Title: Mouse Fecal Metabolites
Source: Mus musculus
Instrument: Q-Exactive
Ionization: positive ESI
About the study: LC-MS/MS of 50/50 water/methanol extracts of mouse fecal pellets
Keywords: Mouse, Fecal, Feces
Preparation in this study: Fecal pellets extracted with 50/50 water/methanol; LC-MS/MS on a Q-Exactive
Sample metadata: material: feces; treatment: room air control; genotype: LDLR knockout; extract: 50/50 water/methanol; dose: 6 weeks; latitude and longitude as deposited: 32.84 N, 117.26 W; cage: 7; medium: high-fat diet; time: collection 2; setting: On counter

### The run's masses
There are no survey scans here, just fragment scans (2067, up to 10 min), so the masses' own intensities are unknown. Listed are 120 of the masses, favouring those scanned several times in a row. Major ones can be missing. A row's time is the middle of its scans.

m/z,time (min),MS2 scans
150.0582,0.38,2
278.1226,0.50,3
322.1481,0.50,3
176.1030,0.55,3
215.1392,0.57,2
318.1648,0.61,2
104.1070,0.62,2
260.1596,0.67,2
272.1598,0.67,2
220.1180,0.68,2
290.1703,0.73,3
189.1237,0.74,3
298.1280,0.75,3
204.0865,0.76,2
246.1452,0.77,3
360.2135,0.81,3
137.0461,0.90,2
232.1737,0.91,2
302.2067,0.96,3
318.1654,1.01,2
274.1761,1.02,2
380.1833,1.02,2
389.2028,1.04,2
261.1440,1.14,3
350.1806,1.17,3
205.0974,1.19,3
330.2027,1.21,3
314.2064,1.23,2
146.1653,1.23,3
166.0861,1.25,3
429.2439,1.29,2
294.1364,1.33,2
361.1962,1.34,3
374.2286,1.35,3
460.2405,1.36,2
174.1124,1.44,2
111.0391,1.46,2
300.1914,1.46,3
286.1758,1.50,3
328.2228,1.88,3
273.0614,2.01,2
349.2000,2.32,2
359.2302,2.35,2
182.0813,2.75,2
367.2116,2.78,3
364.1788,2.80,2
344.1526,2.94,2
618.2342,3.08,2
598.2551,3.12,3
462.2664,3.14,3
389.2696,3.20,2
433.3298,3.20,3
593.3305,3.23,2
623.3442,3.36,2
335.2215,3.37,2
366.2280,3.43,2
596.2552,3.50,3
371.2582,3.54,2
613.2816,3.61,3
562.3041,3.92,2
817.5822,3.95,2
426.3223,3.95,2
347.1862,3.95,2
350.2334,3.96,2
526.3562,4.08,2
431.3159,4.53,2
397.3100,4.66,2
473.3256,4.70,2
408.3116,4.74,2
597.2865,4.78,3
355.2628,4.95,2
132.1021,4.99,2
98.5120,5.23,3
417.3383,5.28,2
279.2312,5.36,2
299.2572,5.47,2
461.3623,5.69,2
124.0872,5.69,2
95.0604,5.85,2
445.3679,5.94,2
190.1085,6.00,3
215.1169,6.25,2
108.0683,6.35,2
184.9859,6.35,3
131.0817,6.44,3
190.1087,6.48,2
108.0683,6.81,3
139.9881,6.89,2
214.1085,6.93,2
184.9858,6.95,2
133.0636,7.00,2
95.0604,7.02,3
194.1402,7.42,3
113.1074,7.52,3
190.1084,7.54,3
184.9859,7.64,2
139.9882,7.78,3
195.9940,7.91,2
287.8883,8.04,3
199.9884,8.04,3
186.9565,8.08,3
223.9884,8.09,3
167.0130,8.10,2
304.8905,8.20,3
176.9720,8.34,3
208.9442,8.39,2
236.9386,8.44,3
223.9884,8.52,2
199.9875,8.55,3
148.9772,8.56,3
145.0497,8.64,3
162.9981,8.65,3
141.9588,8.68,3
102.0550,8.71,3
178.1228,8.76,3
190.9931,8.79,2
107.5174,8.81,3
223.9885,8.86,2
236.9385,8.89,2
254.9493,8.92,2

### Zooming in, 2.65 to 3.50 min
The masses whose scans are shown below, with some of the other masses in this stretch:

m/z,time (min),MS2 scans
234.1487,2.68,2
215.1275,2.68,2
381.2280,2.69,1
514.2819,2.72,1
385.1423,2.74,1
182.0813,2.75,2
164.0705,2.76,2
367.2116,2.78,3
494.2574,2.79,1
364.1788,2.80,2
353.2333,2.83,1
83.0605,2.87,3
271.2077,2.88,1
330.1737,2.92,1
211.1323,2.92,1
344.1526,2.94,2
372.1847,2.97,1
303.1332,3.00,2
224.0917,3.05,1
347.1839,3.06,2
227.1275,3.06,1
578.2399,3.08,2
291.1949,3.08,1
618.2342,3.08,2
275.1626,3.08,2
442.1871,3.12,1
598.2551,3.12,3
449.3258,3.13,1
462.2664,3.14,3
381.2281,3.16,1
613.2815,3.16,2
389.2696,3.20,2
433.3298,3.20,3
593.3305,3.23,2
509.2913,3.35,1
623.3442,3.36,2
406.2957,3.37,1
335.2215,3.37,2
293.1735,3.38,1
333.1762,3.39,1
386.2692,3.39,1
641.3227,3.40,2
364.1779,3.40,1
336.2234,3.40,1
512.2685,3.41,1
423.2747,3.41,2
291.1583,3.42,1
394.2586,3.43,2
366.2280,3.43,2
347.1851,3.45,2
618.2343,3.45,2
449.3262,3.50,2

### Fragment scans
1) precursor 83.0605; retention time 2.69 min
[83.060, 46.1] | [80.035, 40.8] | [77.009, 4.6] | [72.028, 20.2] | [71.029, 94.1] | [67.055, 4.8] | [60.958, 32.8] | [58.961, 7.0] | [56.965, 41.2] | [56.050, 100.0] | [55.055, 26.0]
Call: Composition C4H7N2+; not identified further. This scan alone may not settle the call. Some main peaks are unassigned, so the spectrum may be mixed.

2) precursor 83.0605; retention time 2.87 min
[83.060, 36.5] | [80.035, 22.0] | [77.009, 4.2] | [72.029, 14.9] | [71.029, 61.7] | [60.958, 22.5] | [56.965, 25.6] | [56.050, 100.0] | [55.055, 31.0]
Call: Composition C4H7N2+; not identified further. This scan alone may not settle the call.

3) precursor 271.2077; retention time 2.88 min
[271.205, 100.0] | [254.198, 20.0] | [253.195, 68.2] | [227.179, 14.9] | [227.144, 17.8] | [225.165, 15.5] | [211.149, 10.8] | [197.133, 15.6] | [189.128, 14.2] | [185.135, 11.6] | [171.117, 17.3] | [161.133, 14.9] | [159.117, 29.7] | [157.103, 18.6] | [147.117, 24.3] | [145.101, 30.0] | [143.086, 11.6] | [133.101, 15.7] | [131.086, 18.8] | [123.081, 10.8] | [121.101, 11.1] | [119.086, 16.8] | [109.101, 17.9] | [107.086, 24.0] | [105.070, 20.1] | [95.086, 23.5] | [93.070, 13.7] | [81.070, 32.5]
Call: By mass alone: 161.133 C12H17+, 159.117 C12H15+, 147.117 C11H15+, 145.101 C11H13+, 143.086 C11H11+, 133.101 C10H13+, 131.086 C10H11+, 121.101 C9H13+, 109.101 C8H13+, 107.086 C8H11+, 105.070 C8H9+, 95.086 C7H11+, 81.070 C6H9+. Formula: undetermined. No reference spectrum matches.

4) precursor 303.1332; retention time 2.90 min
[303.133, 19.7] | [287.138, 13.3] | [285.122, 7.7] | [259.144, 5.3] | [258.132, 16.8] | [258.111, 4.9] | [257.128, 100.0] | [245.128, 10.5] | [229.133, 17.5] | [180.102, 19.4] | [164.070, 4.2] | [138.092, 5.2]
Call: Likely formula C16H18N2O4 ([M+H]+, ion C16H19N2O4+). (p = 0.79).
Fragment ions:
- 138.092 C8H12NO+
- 164.070 C9H10NO2+
- 180.102 C10H14NO2+
- 229.133 C14H17N2O+
- 245.128 C14H17N2O2+
- 257.128 C15H17N2O2+
- 259.144 C15H19N2O2+
- 285.122 C16H17N2O3+
- 303.133 precursor

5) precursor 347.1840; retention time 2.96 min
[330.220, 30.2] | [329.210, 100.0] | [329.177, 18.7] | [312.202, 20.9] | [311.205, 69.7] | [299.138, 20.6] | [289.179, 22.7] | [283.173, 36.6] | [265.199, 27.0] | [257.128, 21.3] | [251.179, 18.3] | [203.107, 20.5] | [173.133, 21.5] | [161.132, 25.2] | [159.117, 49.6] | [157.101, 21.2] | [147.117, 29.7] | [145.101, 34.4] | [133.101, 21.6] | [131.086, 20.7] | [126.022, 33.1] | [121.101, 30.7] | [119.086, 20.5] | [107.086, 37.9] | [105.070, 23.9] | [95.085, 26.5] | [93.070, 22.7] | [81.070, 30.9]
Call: Composition C20H27O5+; not identified further. (p = 0.96).
Fragment ions:
- 81.070 C6H9+
- 93.070 C7H9+
- 95.085 C7H11+
- 105.070 C8H9+
- 107.086 C8H11+
- 119.086 C9H11+
- 121.101 C9H13+
- 131.086 C10H11+
- 133.101 C10H13+
- 145.101 C11H13+
- 147.117 C11H15+
- 157.101 C12H13+
- 159.117 C12H15+
- 161.132 C12H17+
- 173.133 C13H17+
- 203.107 C13H15O2+
- 251.179 C19H23+
- 289.179 C18H25O3+
- 329.177 C20H25O4+

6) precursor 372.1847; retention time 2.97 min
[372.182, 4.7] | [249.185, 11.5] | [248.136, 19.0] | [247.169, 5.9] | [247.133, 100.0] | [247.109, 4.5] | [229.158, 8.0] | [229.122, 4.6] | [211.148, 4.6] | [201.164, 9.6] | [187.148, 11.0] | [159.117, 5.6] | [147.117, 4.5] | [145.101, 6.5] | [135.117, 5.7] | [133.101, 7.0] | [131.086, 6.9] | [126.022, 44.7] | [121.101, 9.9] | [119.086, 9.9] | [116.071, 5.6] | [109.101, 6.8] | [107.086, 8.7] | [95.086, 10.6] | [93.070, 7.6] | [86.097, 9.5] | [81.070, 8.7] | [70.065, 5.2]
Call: Tentatively the lipid FA 16:4;O amide of taurine (C18H29NO5S, [M+H]+). (p = 0.62).
Fragment ions:
- 70.065 C4H8N+
- 81.070 C6H9+
- 86.097 C5H12N+
- 93.070 C7H9+
- 95.086 C7H11+
- 107.086 C8H11+
- 109.101 C8H13+
- 116.071 C5H10NO2+
- 119.086 C9H11+
- 121.101 C9H13+
- 126.022 C2H8NO3S+
- 131.086 C10H11+
- 133.101 C10H13+
- 135.117 C10H15+
- 145.101 C11H13+
- 147.117 C11H15+
- 159.117 C12H15+
- 187.148 C14H19+
- 201.164 C15H21+
- 211.148 C16H19+
- 229.122 C15H17O2+
- 229.158 C16H21O+
- 247.133 C15H19O3+
- 247.169 C16H23O2+
- 249.185 C16H25O2+
- 372.182 precursor

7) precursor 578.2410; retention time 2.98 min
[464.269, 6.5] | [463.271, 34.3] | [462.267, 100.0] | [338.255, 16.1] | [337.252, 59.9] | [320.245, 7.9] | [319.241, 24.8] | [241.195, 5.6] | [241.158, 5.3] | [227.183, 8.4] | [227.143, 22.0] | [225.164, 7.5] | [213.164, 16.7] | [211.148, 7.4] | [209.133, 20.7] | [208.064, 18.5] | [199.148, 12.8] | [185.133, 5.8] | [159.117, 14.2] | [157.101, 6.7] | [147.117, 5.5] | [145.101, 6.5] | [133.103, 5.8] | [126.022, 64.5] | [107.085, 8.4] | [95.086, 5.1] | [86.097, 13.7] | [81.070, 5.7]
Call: Tentatively 3-Sulfocholyltaurine, CC(CCC(=O)NCCS(=O)(=O)O)C1CCC2C3C(O)CC4CC(OS(=O)(=O)O)CCC4(C)C3CC(O)C12C or a related isomer (C26H45NO10S2, [M+H-H2O]+). (p = 0.52).
Candidates, with the chance of each:
- 3-Sulfocholyltaurine, CC(CCC(=O)NCCS(=O)(=O)O)C1CCC2C3C(O)CC4CC(OS(=O)(=O)O)CCC4(C)C3CC(O)C12C as [M+H-H2O]+ (20%)
- CC(CCC(=O)NCCS(=O)(=O)O)C1CCC2C3C(OS(=O)(=O)O)CC4CC(O)CCC4(C)C3CC(O)C12C as [M+H-H2O]+ (7%)
- CC(CCC(=O)NCCS(=O)(=O)O)C1CCC2C3C(O)C=C4CC(OS(=O)(=O)O)CCC4(C)C3CCC12C as [M+H]+ (6%)
- none of these (67%)
Fragment ions:
- 81.070 C6H9+
- 86.097 C5H12N+
- 95.086 C7H11+
- 107.085 C8H11+
- 126.022 C2H8NO3S+
- 145.101 C11H13+
- 147.117 C11H15+
- 157.101 C12H13+
- 159.117 C12H15+
- 185.133 C14H17+
- 199.148 C15H19+
- 208.064 C7H14NO4S+
- 209.133 C16H17+
- 211.148 C16H19+
- 213.164 C16H21+
- 225.164 C17H21+
- 227.143 C16H19O+
- 227.183 C14H27S+
- 241.158 C17H21O+
- 241.195 C18H25+
- 319.241 C24H31+
- 337.252 C24H33O+
- 462.267 C22H40NO9+

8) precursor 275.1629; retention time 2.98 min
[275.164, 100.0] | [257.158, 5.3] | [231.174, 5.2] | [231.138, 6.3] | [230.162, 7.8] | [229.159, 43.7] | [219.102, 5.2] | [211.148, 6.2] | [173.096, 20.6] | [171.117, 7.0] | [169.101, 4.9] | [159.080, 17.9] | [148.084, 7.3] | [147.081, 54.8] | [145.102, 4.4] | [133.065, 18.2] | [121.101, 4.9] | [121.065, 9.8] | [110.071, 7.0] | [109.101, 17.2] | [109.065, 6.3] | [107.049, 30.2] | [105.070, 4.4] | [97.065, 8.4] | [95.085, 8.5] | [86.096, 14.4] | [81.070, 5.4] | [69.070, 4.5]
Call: Precursor loses CH2O2 to 229.159, CH2O2 + H2O to 211.148. By mass alone: 171.117 C13H15+, 169.101 C13H13+, 145.102 C11H13+, 121.101 C9H13+, 109.101 C8H13+, 105.070 C8H9+, 95.085 C7H11+, 86.096 C5H12N+, 81.070 C6H9+, 69.070 C5H9+. Commonly read as 86.096 (leucine or isoleucine immonium), though other structures fit. Formula: undetermined. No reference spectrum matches.

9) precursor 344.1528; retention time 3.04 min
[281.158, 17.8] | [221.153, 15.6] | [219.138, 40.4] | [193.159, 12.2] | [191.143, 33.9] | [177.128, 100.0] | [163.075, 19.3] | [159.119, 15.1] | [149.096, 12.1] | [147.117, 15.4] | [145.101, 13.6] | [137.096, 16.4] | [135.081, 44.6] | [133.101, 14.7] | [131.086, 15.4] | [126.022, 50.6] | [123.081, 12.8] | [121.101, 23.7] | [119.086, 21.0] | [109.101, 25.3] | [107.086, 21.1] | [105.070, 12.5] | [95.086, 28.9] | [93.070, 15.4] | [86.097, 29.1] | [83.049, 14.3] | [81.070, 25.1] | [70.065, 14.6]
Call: Likely formula C16H25NO5S ([M+H]+, ion C16H26NO5S+). (p = 0.82).
Fragment ions:
- 70.065 C4H8N+
- 81.070 C6H9+
- 83.049 C5H7O+
- 86.097 C5H12N+
- 93.070 C7H9+
- 95.086 C7H11+
- 105.070 C8H9+
- 107.086 C8H11+
- 109.101 C8H13+
- 119.086 C9H11+
- 121.101 C9H13+
- 123.081 C8H11O+
- 126.022 C2H8NO3S+
- 131.086 C10H11+
- 133.101 C10H13+
- 135.081 C9H11O+
- 137.096 C9H13O+
- 145.101 C11H13+
- 147.117 C11H15+
- 149.096 C10H13O+
- 163.075 C10H11O2+
- 177.128 C12H17O+
- 191.143 C13H19O+
- 193.159 C13H21O+
- 219.138 C14H19O2+
- 221.153 C14H21O2+

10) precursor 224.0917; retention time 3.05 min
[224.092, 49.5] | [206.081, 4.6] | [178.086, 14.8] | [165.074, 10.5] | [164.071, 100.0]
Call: Composition C11H14NO4+; not identified further. (p = 1.00).
Fragment ions:
- 164.071 C9H10NO2+
- 178.086 C10H12NO2+
- 206.081 C11H12NO3+
- 224.092 precursor

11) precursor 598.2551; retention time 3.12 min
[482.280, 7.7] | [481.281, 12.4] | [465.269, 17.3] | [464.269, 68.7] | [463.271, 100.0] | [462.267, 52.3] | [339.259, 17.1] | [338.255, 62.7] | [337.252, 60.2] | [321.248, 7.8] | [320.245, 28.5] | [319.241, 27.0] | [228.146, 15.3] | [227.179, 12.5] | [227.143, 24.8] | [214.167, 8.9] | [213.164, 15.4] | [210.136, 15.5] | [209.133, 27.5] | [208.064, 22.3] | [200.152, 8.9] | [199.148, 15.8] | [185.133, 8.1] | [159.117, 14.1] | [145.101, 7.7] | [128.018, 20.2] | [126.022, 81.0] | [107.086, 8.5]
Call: Likely formula C26H45NO10S2 ([M+H]+, ion C26H46NO10S2+). What was isolated is the M+2 isotope of that ion. (p = 0.80)

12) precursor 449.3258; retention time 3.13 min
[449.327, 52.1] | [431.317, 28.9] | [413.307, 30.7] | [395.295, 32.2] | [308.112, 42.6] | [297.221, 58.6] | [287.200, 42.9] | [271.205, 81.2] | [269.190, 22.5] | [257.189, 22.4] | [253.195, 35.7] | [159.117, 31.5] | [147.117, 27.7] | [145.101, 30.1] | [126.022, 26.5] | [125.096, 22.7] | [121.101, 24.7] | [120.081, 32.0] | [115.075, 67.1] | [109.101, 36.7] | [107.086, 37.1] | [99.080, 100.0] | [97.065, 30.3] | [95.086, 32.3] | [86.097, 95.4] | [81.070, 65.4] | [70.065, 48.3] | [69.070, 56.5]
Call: Precursor loses H2O to 431.317, 2 H2O to 413.307, 3 H2O to 395.295. By mass alone: 159.117 C12H15+, 147.117 C11H15+, 145.101 C11H13+, 121.101 C9H13+, 120.081 C8H10N+, 109.101 C8H13+, 107.086 C8H11+, 95.086 C7H11+, 86.097 C5H12N+, 81.070 C6H9+, 70.065 C4H8N+, 69.070 C5H9+. Commonly read as 120.081 (phenylalanine immonium), 86.097 (leucine or isoleucine immonium), 70.065 (proline immonium), though other structures fit. Formula: undetermined. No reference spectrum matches.

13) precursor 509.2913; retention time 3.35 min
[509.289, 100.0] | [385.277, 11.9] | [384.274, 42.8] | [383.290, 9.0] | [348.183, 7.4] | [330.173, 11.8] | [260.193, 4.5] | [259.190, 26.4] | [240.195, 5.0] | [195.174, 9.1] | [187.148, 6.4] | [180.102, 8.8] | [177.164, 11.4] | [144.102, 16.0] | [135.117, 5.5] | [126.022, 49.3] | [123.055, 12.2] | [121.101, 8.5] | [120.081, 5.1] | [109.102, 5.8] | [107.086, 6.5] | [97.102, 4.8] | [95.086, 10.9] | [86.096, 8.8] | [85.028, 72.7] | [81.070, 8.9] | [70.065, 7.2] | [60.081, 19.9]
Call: Likely formula C23H44N2O8S ([M+H]+, ion C23H45N2O8S+). (p = 0.92).
Candidates for C23H44N2O8S [M+H]+, with the chance of each:
- C[N+](C)(C)CC(CC(=O)[O-])OC(=O)CCCCCCCCCCCCC(=O)NCCS(=O)(=O)O (in silico) (21%)
- none of these (79%)
Fragment ions:
- 60.081 C3H10N+
- 70.065 C4H8N+
- 81.070 C6H9+
- 85.028 C4H5O2+
- 86.096 C5H12N+
- 95.086 C7H11+
- 97.102 C7H13+
- 107.086 C8H11+
- 120.081 C8H10N+
- 121.101 C9H13+
- 123.055 C6H7N2O+
- 126.022 C2H8NO3S+
- 135.117 C10H15+
- 144.102 C7H14NO2+
- 177.164 C13H21+
- 180.102 C10H14NO2+
- 187.148 C14H19+
- 195.174 C13H23O+
- 240.195 C14H26NO2+
- 259.190 C14H27O4+
- 330.173 C16H28NO4S+
- 348.183 C16H30NO5S+
- 383.290 C21H39N2O4+
- 384.274 C21H38NO5+
- 509.289 precursor

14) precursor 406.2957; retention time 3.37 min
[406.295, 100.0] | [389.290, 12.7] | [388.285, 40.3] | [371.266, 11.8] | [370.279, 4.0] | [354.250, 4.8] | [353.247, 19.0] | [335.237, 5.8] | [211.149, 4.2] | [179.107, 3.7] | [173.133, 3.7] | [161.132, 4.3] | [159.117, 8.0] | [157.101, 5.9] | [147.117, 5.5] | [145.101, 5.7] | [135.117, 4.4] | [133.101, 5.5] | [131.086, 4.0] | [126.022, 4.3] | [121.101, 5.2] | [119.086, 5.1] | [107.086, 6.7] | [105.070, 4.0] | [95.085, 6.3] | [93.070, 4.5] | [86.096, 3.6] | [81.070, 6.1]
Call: Composition C24H40NO4+; not identified further. (p = 0.97).
Fragment ions:
- 81.070 C6H9+
- 86.096 C5H12N+
- 93.070 C7H9+
- 95.085 C7H11+
- 105.070 C8H9+
- 107.086 C8H11+
- 119.086 C9H11+
- 121.101 C9H13+
- 131.086 C10H11+
- 133.101 C10H13+
- 135.117 C10H15+
- 145.101 C11H13+
- 147.117 C11H15+
- 157.101 C12H13+
- 159.117 C12H15+
- 161.132 C12H17+
- 173.133 C13H17+
- 179.107 C11H15O2+
- 211.149 C16H19+
- 335.237 C24H31O+
- 353.247 C24H33O2+
- 388.285 C24H38NO3+
- 406.295 precursor

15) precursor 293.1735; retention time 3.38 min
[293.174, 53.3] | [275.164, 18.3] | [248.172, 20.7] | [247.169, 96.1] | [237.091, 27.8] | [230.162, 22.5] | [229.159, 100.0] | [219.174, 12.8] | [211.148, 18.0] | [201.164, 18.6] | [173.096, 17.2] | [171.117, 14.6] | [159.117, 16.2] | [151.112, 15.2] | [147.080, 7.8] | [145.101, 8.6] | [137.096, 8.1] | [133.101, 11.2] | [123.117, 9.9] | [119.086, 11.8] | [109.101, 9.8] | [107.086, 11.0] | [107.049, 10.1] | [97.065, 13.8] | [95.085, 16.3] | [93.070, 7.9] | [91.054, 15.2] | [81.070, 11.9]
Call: Likely formula C17H24O4 ([M+H]+, ion C17H25O4+). (p = 0.95).
Candidates for C17H24O4 [M+H]+, with the chance of each:
- Aquilarabietic acid K, CC1(C(=O)O)CCCC2(C)C3CCC(=O)CC3C(=O)CC12 (40%)
- CC1(C(=O)O)CCCC2(C)C1CCC13OC1C(=O)CCC23 (6%)
- CC1(C(=O)O)CCCC2(C)C1CCC1=CC(=O)CCC12O (5%)
- none of these (49%)
Fragment ions:
- 81.070 C6H9+
- 91.054 C7H7+
- 93.070 C7H9+
- 95.085 C7H11+
- 97.065 C6H9O+
- 107.049 C7H7O+
- 107.086 C8H11+
- 109.101 C8H13+
- 119.086 C9H11+
- 123.117 C9H15+
- 133.101 C10H13+
- 137.096 C9H13O+
- 145.101 C11H13+
- 147.080 C10H11O+
- 151.112 C10H15O+
- 159.117 C12H15+
- 171.117 C13H15+
- 173.096 C12H13O+
- 201.164 C15H21+
- 211.148 C16H19+
- 219.174 C15H23O+
- 229.159 C16H21O+
- 247.169 C16H23O2+
- 275.164 C17H23O3+
- 293.174 precursor

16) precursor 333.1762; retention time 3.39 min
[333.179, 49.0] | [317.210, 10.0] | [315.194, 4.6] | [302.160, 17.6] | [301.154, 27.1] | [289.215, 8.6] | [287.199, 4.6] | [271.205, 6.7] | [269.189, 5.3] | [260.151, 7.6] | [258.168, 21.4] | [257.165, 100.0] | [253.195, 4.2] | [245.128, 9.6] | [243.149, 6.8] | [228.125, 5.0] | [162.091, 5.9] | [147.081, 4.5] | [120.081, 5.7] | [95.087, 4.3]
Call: Tentative composition C16H26N2NaO4+. The call may need more than this one scan. (p = 0.56).
Fragment ions:
- 95.087 C7H11+
- 120.081 C8H10N+
- 147.081 C10H11O+
- 162.091 C10H12NO+
- 243.149 C15H19N2O+
- 245.128 C14H17N2O2+
- 257.165 C16H21N2O+
- 301.154 C15H22N2NaO3+
- 302.160 C15H23N2NaO3+•
- 333.179 precursor

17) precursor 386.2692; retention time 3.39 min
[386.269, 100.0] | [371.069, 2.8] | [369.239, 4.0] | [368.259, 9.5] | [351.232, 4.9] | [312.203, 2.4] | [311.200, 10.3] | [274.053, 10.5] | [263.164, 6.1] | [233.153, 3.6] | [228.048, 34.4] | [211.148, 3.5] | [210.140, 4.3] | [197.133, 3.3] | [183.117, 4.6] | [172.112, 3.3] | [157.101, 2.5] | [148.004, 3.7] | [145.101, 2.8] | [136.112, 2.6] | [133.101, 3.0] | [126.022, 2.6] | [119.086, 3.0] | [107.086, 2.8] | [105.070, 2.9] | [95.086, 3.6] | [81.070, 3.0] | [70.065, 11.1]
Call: Tentative composition C24H36NO3+. This scan alone may not settle the call. (p = 0.69).
Fragment ions:
- 70.065 C4H8N+
- 81.070 C6H9+
- 95.086 C7H11+
- 105.070 C8H9+
- 107.086 C8H11+
- 119.086 C9H11+
- 133.101 C10H13+
- 136.112 C9H14N+
- 145.101 C11H13+
- 157.101 C12H13+
- 172.112 C12H14N+
- 183.117 C14H15+
- 197.133 C15H17+
- 210.140 C16H18+•
- 211.148 C16H19+
- 233.153 C15H21O2+
- 263.164 C16H23O3+
- 311.200 C21H27O2+
- 351.232 C24H31O2+
- 368.259 C24H34NO2+
- 386.269 precursor

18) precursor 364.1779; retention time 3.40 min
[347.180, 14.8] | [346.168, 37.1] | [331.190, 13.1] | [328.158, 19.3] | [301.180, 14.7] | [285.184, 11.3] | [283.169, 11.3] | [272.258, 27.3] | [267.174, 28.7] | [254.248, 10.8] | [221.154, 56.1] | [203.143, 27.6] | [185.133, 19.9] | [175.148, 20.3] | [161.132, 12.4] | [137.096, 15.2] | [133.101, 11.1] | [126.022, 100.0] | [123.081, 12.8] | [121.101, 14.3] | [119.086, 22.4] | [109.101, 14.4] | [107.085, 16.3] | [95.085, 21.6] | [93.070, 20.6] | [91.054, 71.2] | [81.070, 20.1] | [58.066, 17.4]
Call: Tentatively the lipid FA 14:2;O2 amide of taurine (C16H29NO6S, [M+H]+). (p = 0.67).
Fragment ions:
- 58.066 C3H8N+
- 81.070 C6H9+
- 91.054 C7H7+
- 93.070 C7H9+
- 95.085 C7H11+
- 107.085 C8H11+
- 109.101 C8H13+
- 119.086 C9H11+
- 121.101 C9H13+
- 123.081 C8H11O+
- 126.022 C2H8NO3S+
- 133.101 C10H13+
- 137.096 C9H13O+
- 161.132 C12H17+
- 175.148 C13H19+
- 185.133 C14H17+
- 203.143 C14H19O+
- 221.154 C14H21O2+
- 328.158 C16H26NO4S+
- 346.168 C16H28NO5S+

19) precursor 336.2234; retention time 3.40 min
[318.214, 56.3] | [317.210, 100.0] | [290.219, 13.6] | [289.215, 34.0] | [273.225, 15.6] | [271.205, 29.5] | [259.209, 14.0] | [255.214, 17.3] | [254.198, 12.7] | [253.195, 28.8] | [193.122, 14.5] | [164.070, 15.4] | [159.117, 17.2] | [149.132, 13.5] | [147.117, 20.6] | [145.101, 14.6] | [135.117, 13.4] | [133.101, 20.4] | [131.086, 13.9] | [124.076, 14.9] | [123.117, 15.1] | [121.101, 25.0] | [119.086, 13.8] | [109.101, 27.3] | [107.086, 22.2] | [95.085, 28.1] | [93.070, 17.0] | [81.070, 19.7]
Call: Likely formula C20H30O4 ([M+H]+, ion C20H31O4+). What was isolated is the M+1 isotope of that ion. (p = 0.72)

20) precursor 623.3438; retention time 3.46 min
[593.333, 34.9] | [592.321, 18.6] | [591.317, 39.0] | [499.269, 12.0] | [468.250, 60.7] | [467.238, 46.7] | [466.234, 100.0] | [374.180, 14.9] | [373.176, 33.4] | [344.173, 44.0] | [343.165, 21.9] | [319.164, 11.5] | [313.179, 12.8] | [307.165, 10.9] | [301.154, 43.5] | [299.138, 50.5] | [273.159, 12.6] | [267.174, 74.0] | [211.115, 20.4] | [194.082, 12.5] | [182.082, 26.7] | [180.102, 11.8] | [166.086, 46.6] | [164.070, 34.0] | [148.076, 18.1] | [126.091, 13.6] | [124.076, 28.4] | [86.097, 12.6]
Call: Likely formula C34H46N4O7 ([M+H]+, ion C34H47N4O7+). This scan alone may not settle the call. (p = 0.78).
Fragment ions:
- 86.097 C5H12N+
- 124.076 C7H10NO+
- 126.091 C7H12NO+
- 148.076 C9H10NO+
- 164.070 C9H10NO2+
- 166.086 C9H12NO2+
- 180.102 C10H14NO2+
- 182.082 C9H12NO3+
- 194.082 C10H12NO3+
- 267.174 C19H23O+
- 273.159 C16H21N2O2+
- 299.138 C17H19N2O3+
- 301.154 C17H21N2O3+
- 307.165 C16H23N2O4+
- 313.179 C20H25O3+
- 319.164 C17H23N2O4+
- 343.165 C19H23N2O4+
- 344.173 C19H24N2O4+•
- 373.176 C20H25N2O5+
- 466.234 C26H32N3O5+
- 468.250 C26H34N3O5+
- 499.269 C29H39O7+
- 591.317 C33H43N4O6+
- 593.333 C33H45N4O6+

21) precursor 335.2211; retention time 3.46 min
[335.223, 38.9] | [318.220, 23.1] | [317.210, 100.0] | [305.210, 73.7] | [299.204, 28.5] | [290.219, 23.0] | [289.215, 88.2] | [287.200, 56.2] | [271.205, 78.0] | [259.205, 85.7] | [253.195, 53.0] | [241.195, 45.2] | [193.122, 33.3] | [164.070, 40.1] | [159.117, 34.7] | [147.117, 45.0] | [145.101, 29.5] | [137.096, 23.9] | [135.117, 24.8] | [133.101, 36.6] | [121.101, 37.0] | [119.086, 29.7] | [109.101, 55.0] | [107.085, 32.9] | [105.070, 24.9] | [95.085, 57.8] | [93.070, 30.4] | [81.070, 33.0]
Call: Composition C20H31O4+; not identified further. (p = 1.00).
Fragment ions:
- 81.070 C6H9+
- 93.070 C7H9+
- 95.085 C7H11+
- 105.070 C8H9+
- 107.085 C8H11+
- 109.101 C8H13+
- 119.086 C9H11+
- 121.101 C9H13+
- 133.101 C10H13+
- 135.117 C10H15+
- 137.096 C9H13O+
- 145.101 C11H13+
- 147.117 C11H15+
- 159.117 C12H15+
- 193.122 C12H17O2+
- 241.195 C18H25+
- 253.195 C19H25+
- 259.205 C18H27O+
- 271.205 C19H27O+
- 287.200 C19H27O2+
- 289.215 C19H29O2+
- 305.210 C19H29O3+
- 317.210 C20H29O3+
- 318.220 C20H30O3+•
- 335.223 precursor

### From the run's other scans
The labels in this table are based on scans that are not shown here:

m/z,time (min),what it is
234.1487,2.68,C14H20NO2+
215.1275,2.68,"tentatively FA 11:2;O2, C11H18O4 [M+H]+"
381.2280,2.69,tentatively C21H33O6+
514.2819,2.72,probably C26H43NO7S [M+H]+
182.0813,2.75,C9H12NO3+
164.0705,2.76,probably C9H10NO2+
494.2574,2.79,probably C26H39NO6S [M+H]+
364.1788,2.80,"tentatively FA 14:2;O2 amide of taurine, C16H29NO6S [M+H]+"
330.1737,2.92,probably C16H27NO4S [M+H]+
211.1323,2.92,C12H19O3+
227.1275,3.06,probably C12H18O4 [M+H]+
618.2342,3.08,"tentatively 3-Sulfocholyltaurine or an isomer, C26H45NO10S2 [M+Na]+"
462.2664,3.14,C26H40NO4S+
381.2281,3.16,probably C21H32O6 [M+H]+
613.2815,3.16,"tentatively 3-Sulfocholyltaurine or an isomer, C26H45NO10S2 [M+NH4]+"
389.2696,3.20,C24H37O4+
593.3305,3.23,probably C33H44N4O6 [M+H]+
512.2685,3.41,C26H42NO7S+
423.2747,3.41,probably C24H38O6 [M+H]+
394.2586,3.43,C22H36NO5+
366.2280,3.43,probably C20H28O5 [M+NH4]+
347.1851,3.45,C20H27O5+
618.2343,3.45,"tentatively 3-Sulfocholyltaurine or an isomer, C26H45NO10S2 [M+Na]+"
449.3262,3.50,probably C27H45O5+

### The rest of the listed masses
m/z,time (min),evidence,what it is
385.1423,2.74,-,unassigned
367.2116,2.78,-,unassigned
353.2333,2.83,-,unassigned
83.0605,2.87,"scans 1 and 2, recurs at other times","probably C4H7N2+ (the spectrum may be mixed) (perhaps background, or a peak's tail)"
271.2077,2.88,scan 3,unassigned
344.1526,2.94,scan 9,probably C16H25NO5S [M+H]+
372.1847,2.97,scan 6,"tentatively FA 16:4;O amide of taurine, C18H29NO5S [M+H]+"
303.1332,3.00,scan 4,probably C16H18N2O4 [M+H]+
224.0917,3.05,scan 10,C11H14NO4+
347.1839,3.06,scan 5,C20H27O5+
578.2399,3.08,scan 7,"tentatively 3-Sulfocholyltaurine or an isomer, C26H45NO10S2 [M+H-H2O]+"
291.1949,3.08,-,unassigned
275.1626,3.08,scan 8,unassigned
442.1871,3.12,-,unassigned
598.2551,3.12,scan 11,perhaps an isotope peak of C26H46NO10S2+
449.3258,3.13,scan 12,unassigned
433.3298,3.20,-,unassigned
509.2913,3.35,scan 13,probably C23H44N2O8S [M+H]+
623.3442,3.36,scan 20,probably C34H46N4O7 [M+H]+
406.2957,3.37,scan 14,C24H40NO4+
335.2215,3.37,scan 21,C20H31O4+
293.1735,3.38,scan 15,probably C17H24O4 [M+H]+
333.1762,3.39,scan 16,tentatively C16H26N2NaO4+
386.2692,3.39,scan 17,tentatively C24H36NO3+
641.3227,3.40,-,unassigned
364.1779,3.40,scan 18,"tentatively FA 14:2;O2 amide of taurine, C16H29NO6S [M+H]+"
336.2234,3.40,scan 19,perhaps an isotope peak of C20H31O4+
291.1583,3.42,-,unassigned